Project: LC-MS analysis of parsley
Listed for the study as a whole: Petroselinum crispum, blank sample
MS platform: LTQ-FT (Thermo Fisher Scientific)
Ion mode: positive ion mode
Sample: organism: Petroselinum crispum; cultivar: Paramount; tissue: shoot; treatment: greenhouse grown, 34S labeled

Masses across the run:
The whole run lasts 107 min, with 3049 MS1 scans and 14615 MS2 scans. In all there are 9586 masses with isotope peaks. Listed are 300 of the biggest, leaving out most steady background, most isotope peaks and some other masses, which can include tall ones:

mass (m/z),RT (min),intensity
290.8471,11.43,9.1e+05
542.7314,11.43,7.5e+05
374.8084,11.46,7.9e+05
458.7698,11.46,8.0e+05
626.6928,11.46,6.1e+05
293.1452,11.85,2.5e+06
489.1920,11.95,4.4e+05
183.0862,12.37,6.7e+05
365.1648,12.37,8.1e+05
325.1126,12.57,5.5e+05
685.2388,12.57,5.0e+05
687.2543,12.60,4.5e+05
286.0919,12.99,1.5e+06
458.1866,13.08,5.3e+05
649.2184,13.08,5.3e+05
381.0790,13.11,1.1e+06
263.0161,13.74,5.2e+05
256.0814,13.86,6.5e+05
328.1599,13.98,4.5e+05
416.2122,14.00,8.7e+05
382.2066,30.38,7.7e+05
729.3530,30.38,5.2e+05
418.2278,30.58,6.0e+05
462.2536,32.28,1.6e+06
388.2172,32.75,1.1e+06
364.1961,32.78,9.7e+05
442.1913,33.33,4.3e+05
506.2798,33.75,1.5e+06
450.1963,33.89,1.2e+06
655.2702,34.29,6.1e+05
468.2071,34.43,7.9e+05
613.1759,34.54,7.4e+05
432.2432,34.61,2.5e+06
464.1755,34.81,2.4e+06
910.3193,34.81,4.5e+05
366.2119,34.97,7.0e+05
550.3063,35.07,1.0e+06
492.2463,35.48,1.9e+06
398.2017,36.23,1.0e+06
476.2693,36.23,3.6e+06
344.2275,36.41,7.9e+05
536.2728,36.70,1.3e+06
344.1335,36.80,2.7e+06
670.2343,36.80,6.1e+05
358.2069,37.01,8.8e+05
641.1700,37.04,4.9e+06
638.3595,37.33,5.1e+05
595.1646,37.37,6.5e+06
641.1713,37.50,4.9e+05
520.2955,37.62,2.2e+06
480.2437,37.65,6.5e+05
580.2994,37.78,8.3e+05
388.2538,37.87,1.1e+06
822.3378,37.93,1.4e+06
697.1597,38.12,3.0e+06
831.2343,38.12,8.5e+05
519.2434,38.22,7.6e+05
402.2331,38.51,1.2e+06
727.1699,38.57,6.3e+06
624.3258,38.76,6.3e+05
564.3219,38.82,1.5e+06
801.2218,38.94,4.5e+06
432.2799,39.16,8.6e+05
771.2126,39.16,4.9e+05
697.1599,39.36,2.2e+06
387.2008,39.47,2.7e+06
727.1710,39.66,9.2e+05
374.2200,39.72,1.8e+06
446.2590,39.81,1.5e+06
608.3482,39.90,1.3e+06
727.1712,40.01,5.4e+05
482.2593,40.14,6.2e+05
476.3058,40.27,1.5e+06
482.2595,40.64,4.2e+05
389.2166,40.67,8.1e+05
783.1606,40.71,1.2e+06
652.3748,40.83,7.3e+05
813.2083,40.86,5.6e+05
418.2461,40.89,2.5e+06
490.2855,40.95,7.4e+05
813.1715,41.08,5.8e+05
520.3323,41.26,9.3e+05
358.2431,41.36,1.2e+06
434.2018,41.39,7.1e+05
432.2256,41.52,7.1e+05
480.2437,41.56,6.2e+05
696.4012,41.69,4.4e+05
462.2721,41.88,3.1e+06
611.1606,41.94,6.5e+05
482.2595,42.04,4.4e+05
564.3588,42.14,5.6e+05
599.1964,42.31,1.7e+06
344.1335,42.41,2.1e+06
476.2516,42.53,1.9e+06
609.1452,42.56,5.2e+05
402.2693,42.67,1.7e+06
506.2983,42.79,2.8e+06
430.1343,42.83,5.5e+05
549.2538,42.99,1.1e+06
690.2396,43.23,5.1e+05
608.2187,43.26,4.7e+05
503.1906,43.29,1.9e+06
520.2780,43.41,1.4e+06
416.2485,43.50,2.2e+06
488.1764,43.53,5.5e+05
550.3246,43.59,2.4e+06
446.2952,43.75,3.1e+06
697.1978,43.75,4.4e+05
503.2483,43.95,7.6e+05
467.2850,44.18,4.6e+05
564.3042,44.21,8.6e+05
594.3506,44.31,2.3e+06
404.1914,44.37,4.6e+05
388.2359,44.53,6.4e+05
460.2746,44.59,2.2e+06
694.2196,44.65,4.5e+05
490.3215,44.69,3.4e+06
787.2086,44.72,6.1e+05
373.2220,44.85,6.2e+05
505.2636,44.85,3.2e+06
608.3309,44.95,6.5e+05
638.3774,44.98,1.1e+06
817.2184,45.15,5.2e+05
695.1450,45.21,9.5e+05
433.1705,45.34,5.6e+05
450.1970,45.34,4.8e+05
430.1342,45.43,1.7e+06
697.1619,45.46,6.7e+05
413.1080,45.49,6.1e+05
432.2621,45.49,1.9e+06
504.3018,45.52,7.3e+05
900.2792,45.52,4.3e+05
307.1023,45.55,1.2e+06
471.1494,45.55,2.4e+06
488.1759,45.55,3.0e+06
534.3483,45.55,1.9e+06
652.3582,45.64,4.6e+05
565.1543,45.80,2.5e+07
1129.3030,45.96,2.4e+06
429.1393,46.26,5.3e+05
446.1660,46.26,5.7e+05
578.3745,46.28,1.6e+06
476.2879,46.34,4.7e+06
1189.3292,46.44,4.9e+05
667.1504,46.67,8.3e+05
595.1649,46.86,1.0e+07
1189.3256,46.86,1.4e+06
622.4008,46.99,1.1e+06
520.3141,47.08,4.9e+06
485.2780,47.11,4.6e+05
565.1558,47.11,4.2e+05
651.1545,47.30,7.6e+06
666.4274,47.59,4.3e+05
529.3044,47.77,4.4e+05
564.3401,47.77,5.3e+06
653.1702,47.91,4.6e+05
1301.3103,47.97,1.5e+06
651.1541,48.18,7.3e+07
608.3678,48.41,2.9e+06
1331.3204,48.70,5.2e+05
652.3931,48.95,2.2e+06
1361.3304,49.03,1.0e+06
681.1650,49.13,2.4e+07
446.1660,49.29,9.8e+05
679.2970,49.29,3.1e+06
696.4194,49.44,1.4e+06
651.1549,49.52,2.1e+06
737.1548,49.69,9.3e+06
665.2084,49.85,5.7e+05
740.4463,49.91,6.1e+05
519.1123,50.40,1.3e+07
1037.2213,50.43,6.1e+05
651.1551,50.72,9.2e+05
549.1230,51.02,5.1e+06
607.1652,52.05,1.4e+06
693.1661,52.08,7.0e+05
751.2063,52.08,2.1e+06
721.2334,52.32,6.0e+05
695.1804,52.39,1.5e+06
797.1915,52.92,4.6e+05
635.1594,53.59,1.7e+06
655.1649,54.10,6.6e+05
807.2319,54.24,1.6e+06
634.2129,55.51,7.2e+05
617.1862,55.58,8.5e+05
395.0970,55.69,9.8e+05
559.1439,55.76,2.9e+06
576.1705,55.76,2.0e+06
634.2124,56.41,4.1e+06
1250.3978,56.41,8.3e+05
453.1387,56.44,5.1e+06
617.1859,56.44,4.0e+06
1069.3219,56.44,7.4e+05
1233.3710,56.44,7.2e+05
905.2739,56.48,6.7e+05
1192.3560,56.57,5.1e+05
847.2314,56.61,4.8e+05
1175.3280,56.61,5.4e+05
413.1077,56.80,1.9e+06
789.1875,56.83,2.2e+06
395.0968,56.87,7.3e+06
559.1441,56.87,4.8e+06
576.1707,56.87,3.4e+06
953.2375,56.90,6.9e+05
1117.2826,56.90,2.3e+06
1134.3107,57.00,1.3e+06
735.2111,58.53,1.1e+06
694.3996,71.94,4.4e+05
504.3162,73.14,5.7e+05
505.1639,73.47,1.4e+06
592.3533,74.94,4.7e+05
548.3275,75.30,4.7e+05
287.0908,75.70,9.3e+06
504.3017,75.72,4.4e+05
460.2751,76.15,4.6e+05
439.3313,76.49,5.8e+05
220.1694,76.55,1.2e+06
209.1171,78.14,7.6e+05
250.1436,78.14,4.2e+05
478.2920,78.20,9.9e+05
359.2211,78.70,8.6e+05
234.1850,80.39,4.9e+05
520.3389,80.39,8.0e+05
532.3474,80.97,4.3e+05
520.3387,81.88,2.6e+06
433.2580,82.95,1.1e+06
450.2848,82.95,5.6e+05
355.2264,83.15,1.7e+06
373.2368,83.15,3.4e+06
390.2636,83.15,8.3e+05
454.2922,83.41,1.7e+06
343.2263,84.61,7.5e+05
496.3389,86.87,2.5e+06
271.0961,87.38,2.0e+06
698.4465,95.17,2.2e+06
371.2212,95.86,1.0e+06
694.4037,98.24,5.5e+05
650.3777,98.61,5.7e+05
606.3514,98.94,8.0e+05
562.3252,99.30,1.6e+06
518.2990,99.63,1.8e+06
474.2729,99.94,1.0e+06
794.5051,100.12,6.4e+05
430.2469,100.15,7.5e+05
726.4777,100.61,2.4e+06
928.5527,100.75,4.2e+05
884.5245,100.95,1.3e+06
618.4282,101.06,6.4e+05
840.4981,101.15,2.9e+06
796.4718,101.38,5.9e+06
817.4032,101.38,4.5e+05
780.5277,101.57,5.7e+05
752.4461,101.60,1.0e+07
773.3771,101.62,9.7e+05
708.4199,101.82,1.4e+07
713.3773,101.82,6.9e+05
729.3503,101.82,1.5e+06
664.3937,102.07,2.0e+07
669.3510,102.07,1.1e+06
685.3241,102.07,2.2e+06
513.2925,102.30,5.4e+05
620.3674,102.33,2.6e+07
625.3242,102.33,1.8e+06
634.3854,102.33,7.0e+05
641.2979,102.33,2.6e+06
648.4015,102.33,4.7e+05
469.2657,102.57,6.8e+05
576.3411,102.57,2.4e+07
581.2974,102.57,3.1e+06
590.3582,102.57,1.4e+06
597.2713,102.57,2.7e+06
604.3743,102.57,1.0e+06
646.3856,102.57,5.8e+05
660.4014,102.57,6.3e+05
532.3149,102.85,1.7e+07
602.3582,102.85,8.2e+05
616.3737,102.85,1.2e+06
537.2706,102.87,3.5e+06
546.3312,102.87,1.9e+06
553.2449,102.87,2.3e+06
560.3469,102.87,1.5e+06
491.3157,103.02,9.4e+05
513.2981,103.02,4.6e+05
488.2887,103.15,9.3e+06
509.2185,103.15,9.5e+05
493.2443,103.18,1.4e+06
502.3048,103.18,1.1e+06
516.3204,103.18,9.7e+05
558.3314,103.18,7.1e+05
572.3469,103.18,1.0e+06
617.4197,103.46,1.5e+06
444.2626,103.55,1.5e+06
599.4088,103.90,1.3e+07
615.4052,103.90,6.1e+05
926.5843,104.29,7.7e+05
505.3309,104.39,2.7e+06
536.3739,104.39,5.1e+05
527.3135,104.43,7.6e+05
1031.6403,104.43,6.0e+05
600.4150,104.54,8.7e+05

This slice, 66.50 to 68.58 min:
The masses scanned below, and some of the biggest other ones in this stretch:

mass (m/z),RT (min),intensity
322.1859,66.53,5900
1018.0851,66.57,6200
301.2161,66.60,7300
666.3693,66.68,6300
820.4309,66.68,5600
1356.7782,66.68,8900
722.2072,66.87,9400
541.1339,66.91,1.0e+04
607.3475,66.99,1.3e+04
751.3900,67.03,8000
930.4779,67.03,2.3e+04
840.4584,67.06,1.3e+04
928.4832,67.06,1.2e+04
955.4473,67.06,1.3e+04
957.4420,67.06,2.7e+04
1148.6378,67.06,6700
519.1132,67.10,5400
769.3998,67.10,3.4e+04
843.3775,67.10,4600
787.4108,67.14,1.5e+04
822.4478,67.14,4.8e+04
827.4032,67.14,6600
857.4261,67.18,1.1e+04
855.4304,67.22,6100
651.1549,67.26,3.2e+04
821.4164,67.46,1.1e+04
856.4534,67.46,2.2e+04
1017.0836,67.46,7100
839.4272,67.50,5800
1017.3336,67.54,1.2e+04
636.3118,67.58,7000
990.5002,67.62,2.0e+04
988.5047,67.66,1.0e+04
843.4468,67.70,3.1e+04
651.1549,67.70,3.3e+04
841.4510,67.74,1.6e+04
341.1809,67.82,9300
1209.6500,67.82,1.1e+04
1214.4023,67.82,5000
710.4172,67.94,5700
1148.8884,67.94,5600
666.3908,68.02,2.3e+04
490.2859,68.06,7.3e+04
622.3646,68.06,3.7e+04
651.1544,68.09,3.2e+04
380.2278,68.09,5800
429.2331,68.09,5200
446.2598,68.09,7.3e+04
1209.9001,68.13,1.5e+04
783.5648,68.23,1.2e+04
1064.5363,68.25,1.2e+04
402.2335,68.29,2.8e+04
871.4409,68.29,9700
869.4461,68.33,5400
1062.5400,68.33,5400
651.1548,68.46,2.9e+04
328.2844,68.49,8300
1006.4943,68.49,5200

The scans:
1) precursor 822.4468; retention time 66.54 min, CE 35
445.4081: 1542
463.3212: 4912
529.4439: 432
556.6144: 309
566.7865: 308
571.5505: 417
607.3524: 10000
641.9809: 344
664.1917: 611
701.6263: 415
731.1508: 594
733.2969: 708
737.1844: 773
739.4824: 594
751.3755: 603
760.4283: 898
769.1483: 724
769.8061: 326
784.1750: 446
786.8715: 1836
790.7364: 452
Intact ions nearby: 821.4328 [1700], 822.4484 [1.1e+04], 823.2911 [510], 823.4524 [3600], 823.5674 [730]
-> Best ion formula, uncertain: C39H68NO17+. (p = 0.57).
Peaks: 607.3524: C26H55O15+; 751.3755: C35H59O17+ (C4H9N lost)

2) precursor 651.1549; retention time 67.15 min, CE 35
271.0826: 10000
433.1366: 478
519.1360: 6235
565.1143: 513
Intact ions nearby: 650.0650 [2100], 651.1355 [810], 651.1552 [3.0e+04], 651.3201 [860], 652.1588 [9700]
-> Composition C29H31O17+; not identified further. A better scan would help confirm this.

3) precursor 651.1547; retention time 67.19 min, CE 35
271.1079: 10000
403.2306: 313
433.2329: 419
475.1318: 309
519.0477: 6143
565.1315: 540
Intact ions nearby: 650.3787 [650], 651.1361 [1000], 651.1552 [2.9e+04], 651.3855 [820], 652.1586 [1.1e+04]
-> Composition C29H31O17+; not identified further. A better scan would help confirm this. Much of the strong signal is not assigned to this ion.

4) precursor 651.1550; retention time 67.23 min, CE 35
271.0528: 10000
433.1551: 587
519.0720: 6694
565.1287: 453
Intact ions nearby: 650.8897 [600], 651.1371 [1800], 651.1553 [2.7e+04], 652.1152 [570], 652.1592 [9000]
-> Composition C29H31O17+; not identified further. A better scan would help confirm this.

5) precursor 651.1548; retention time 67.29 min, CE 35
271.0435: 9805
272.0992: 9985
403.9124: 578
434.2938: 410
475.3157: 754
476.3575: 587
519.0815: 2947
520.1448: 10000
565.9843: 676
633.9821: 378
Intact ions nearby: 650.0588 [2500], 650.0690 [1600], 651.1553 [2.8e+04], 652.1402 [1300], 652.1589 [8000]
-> Composition C29H31O17+; not identified further. A better scan would help confirm this.

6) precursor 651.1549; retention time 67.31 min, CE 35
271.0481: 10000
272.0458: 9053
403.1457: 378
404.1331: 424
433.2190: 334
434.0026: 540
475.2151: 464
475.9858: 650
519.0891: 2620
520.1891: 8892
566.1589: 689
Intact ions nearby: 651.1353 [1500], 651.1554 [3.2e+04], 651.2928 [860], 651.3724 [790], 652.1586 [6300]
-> Composition C29H31O17+; not identified further. A better scan would help confirm this. Much of the strong signal is not assigned to this ion.

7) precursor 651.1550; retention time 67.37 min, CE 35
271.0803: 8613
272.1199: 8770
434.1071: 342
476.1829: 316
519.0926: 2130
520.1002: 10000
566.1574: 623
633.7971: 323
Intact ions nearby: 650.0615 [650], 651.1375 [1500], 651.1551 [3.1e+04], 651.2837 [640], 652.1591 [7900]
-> Composition C29H31O17+; not identified further. A better scan would help confirm this. (p = 0.98).
Peaks: 271.0803: C12H15O7+; 272.1199: C20H16O+•; 519.0926: C27H19O11+; 520.1002: C27H20O11+•

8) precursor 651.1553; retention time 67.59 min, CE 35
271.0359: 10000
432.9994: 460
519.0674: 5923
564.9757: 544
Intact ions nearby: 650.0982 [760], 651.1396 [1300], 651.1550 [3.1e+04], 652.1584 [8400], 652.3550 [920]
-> Composition C29H31O17+; not identified further. A better scan would help confirm this. Much of the strong signal is not assigned to this ion.

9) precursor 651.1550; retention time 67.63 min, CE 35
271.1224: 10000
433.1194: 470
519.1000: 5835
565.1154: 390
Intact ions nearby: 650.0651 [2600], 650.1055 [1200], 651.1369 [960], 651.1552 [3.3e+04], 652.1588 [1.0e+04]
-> Composition C29H31O17+; not identified further. A better scan would help confirm this. Much of the strong signal is not assigned to this ion.

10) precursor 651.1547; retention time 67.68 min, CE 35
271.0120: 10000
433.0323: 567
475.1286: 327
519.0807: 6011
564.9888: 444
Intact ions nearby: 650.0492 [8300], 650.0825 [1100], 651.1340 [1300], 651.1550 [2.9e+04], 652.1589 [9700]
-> Composition C29H31O17+; not identified further. A better scan would help confirm this.

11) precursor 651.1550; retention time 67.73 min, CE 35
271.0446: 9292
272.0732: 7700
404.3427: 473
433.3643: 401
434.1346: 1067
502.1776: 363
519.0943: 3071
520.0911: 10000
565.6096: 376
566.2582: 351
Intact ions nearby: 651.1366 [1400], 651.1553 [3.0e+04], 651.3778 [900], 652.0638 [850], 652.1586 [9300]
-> Composition C29H31O17+; not identified further. A better scan would help confirm this. (p = 0.98).
Peaks: 271.0446: C11H11O8+; 434.1346: C25H22O7+•; 519.0943: C27H19O11+

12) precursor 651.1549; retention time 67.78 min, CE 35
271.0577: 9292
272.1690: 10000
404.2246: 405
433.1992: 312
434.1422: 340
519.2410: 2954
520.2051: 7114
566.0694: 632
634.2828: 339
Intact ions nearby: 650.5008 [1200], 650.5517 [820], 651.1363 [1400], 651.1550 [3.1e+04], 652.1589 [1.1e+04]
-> Composition C29H31O17+; not identified further. A better scan would help confirm this. Much of the strong signal is not assigned to this ion.

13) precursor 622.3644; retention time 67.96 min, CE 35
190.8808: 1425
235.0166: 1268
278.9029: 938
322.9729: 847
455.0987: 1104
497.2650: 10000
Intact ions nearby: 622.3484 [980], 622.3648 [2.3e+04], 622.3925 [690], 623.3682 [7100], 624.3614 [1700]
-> Tentative formulas, best first: C30H58NO8P2+, score 0.15. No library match.

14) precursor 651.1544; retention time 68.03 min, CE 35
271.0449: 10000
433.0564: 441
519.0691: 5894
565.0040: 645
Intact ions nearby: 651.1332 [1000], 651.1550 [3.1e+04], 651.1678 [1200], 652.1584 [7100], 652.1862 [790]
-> Composition C29H31O17+; not identified further. A better scan would help confirm this. (p = 0.98).
Peaks: 271.0449: C11H11O8+

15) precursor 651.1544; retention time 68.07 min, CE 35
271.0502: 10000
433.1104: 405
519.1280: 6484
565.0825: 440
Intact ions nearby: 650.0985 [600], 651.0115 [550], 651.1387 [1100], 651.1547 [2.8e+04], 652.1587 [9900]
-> Composition C29H31O17+; not identified further. A better scan would help confirm this. Much of the strong signal is not assigned to this ion.

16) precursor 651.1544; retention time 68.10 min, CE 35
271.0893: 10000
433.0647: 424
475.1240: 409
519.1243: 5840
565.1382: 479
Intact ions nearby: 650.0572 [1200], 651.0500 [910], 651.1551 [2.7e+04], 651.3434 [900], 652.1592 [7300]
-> Composition C29H31O17+; not identified further. A better scan would help confirm this. Much of the strong signal is not assigned to this ion.

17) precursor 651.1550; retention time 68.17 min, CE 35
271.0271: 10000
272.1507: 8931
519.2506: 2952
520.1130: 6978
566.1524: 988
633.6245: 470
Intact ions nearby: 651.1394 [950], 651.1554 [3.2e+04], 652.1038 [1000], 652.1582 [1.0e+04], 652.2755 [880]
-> Composition C29H31O17+; not identified further. A better scan would help confirm this. Much of the strong signal is not assigned to this ion.

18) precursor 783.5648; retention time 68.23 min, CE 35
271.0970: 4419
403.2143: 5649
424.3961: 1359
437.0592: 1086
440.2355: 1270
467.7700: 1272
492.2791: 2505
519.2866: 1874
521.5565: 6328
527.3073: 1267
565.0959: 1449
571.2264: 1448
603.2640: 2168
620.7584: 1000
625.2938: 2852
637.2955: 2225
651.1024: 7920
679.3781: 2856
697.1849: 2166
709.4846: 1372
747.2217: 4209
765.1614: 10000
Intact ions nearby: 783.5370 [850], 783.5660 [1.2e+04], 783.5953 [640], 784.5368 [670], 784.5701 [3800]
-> Best ion formula, uncertain: C43H80N2O8P+. Much of the strong signal is not assigned to this ion.

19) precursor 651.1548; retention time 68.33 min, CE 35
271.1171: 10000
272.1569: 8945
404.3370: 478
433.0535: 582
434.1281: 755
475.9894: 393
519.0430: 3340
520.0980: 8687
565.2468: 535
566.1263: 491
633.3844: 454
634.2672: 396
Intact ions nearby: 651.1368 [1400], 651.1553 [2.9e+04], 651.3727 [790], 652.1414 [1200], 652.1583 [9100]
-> Composition C29H31O17+; not identified further. A better scan would help confirm this. (p = 0.94).
Peaks: 271.1171: C13H19O6+; 272.1569: C21H20+•; 519.0430: C22H15O15+; 520.0980: C27H20O11+•

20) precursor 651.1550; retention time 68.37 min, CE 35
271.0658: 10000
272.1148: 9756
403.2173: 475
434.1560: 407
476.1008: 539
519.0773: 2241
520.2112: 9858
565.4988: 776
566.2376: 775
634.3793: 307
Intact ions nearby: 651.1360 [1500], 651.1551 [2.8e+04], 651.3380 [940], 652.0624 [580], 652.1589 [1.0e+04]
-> Composition C29H31O17+; not identified further. A better scan would help confirm this. Much of the strong signal is not assigned to this ion.

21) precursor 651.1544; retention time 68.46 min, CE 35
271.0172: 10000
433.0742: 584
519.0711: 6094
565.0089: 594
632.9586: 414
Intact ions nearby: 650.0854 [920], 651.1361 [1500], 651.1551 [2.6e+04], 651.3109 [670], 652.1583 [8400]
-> Composition C29H31O17+; not identified further. A better scan would help confirm this. Much of the strong signal is not assigned to this ion.

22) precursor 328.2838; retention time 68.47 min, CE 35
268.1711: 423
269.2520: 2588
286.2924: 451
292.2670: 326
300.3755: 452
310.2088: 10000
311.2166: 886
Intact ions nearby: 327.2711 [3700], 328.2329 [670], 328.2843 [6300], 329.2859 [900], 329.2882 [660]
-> Best ion formula, uncertain: C19H38NO3+. A better scan would help confirm this. Much of the strong signal is not assigned to this ion.

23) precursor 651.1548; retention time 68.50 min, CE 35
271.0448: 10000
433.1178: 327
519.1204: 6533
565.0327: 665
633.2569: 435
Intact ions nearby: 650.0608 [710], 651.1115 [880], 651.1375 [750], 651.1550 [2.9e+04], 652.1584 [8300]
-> Composition C29H31O17+; not identified further. A better scan would help confirm this. (p = 0.98).
Peaks: 271.0448: C11H11O8+

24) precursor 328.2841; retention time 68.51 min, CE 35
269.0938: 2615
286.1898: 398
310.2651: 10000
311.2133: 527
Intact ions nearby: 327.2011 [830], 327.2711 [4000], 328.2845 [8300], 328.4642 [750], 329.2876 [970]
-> Best ion formula, uncertain: C19H38NO3+. Much of the strong signal is not assigned to this ion.

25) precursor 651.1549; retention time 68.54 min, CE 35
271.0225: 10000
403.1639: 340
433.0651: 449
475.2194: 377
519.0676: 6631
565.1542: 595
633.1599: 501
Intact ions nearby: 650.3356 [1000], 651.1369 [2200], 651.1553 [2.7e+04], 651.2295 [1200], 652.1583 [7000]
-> Composition C29H31O17+; not identified further. A better scan would help confirm this. (p = 0.98).
Peaks: 565.1542: C26H29O14+ (C3H2O3 lost)

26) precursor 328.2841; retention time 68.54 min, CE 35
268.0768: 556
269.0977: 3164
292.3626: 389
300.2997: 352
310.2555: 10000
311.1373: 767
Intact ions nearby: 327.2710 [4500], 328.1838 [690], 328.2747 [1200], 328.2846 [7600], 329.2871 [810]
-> Best ion formula, uncertain: C19H38NO3+. A better scan would help confirm this. Much of the strong signal is not assigned to this ion.

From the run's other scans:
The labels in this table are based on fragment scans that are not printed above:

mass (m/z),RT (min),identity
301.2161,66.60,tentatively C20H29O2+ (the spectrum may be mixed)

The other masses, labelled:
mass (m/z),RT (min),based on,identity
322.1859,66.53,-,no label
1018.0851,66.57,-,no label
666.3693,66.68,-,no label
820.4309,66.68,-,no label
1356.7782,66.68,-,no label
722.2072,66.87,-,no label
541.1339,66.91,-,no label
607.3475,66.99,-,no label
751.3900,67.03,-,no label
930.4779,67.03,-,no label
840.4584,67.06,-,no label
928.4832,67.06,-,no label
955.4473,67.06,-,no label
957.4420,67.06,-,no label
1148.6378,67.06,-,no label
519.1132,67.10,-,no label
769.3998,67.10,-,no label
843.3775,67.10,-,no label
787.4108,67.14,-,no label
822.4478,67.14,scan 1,tentatively C39H68NO17+
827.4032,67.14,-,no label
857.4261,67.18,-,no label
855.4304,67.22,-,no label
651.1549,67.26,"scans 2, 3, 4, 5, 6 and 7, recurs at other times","probably C29H31O17+ (perhaps background, or a peak's tail)"
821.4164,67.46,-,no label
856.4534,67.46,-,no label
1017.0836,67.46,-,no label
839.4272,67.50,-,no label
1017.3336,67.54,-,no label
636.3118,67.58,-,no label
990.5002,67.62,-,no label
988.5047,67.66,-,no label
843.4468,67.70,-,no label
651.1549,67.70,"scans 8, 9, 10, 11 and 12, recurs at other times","probably C29H31O17+ (the spectrum may be mixed) (perhaps background, or a peak's tail)"
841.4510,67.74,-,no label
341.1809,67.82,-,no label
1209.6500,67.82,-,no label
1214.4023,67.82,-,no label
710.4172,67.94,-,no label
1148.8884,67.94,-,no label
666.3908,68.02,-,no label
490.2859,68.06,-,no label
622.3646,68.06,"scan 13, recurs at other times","no label (perhaps background, or a peak's tail)"
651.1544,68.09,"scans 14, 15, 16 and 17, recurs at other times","probably C29H31O17+ (perhaps background, or a peak's tail)"
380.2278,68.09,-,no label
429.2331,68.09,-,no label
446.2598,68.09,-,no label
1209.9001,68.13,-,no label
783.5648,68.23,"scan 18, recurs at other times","tentatively C43H80N2O8P+ (the spectrum may be mixed) (perhaps background, or a peak's tail)"
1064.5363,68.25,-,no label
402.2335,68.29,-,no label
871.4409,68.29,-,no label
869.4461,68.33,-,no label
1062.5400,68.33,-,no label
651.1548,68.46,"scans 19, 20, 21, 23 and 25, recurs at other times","probably C29H31O17+ (perhaps background, or a peak's tail)"
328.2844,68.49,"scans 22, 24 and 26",tentatively C19H38NO3+ (the spectrum may be mixed)
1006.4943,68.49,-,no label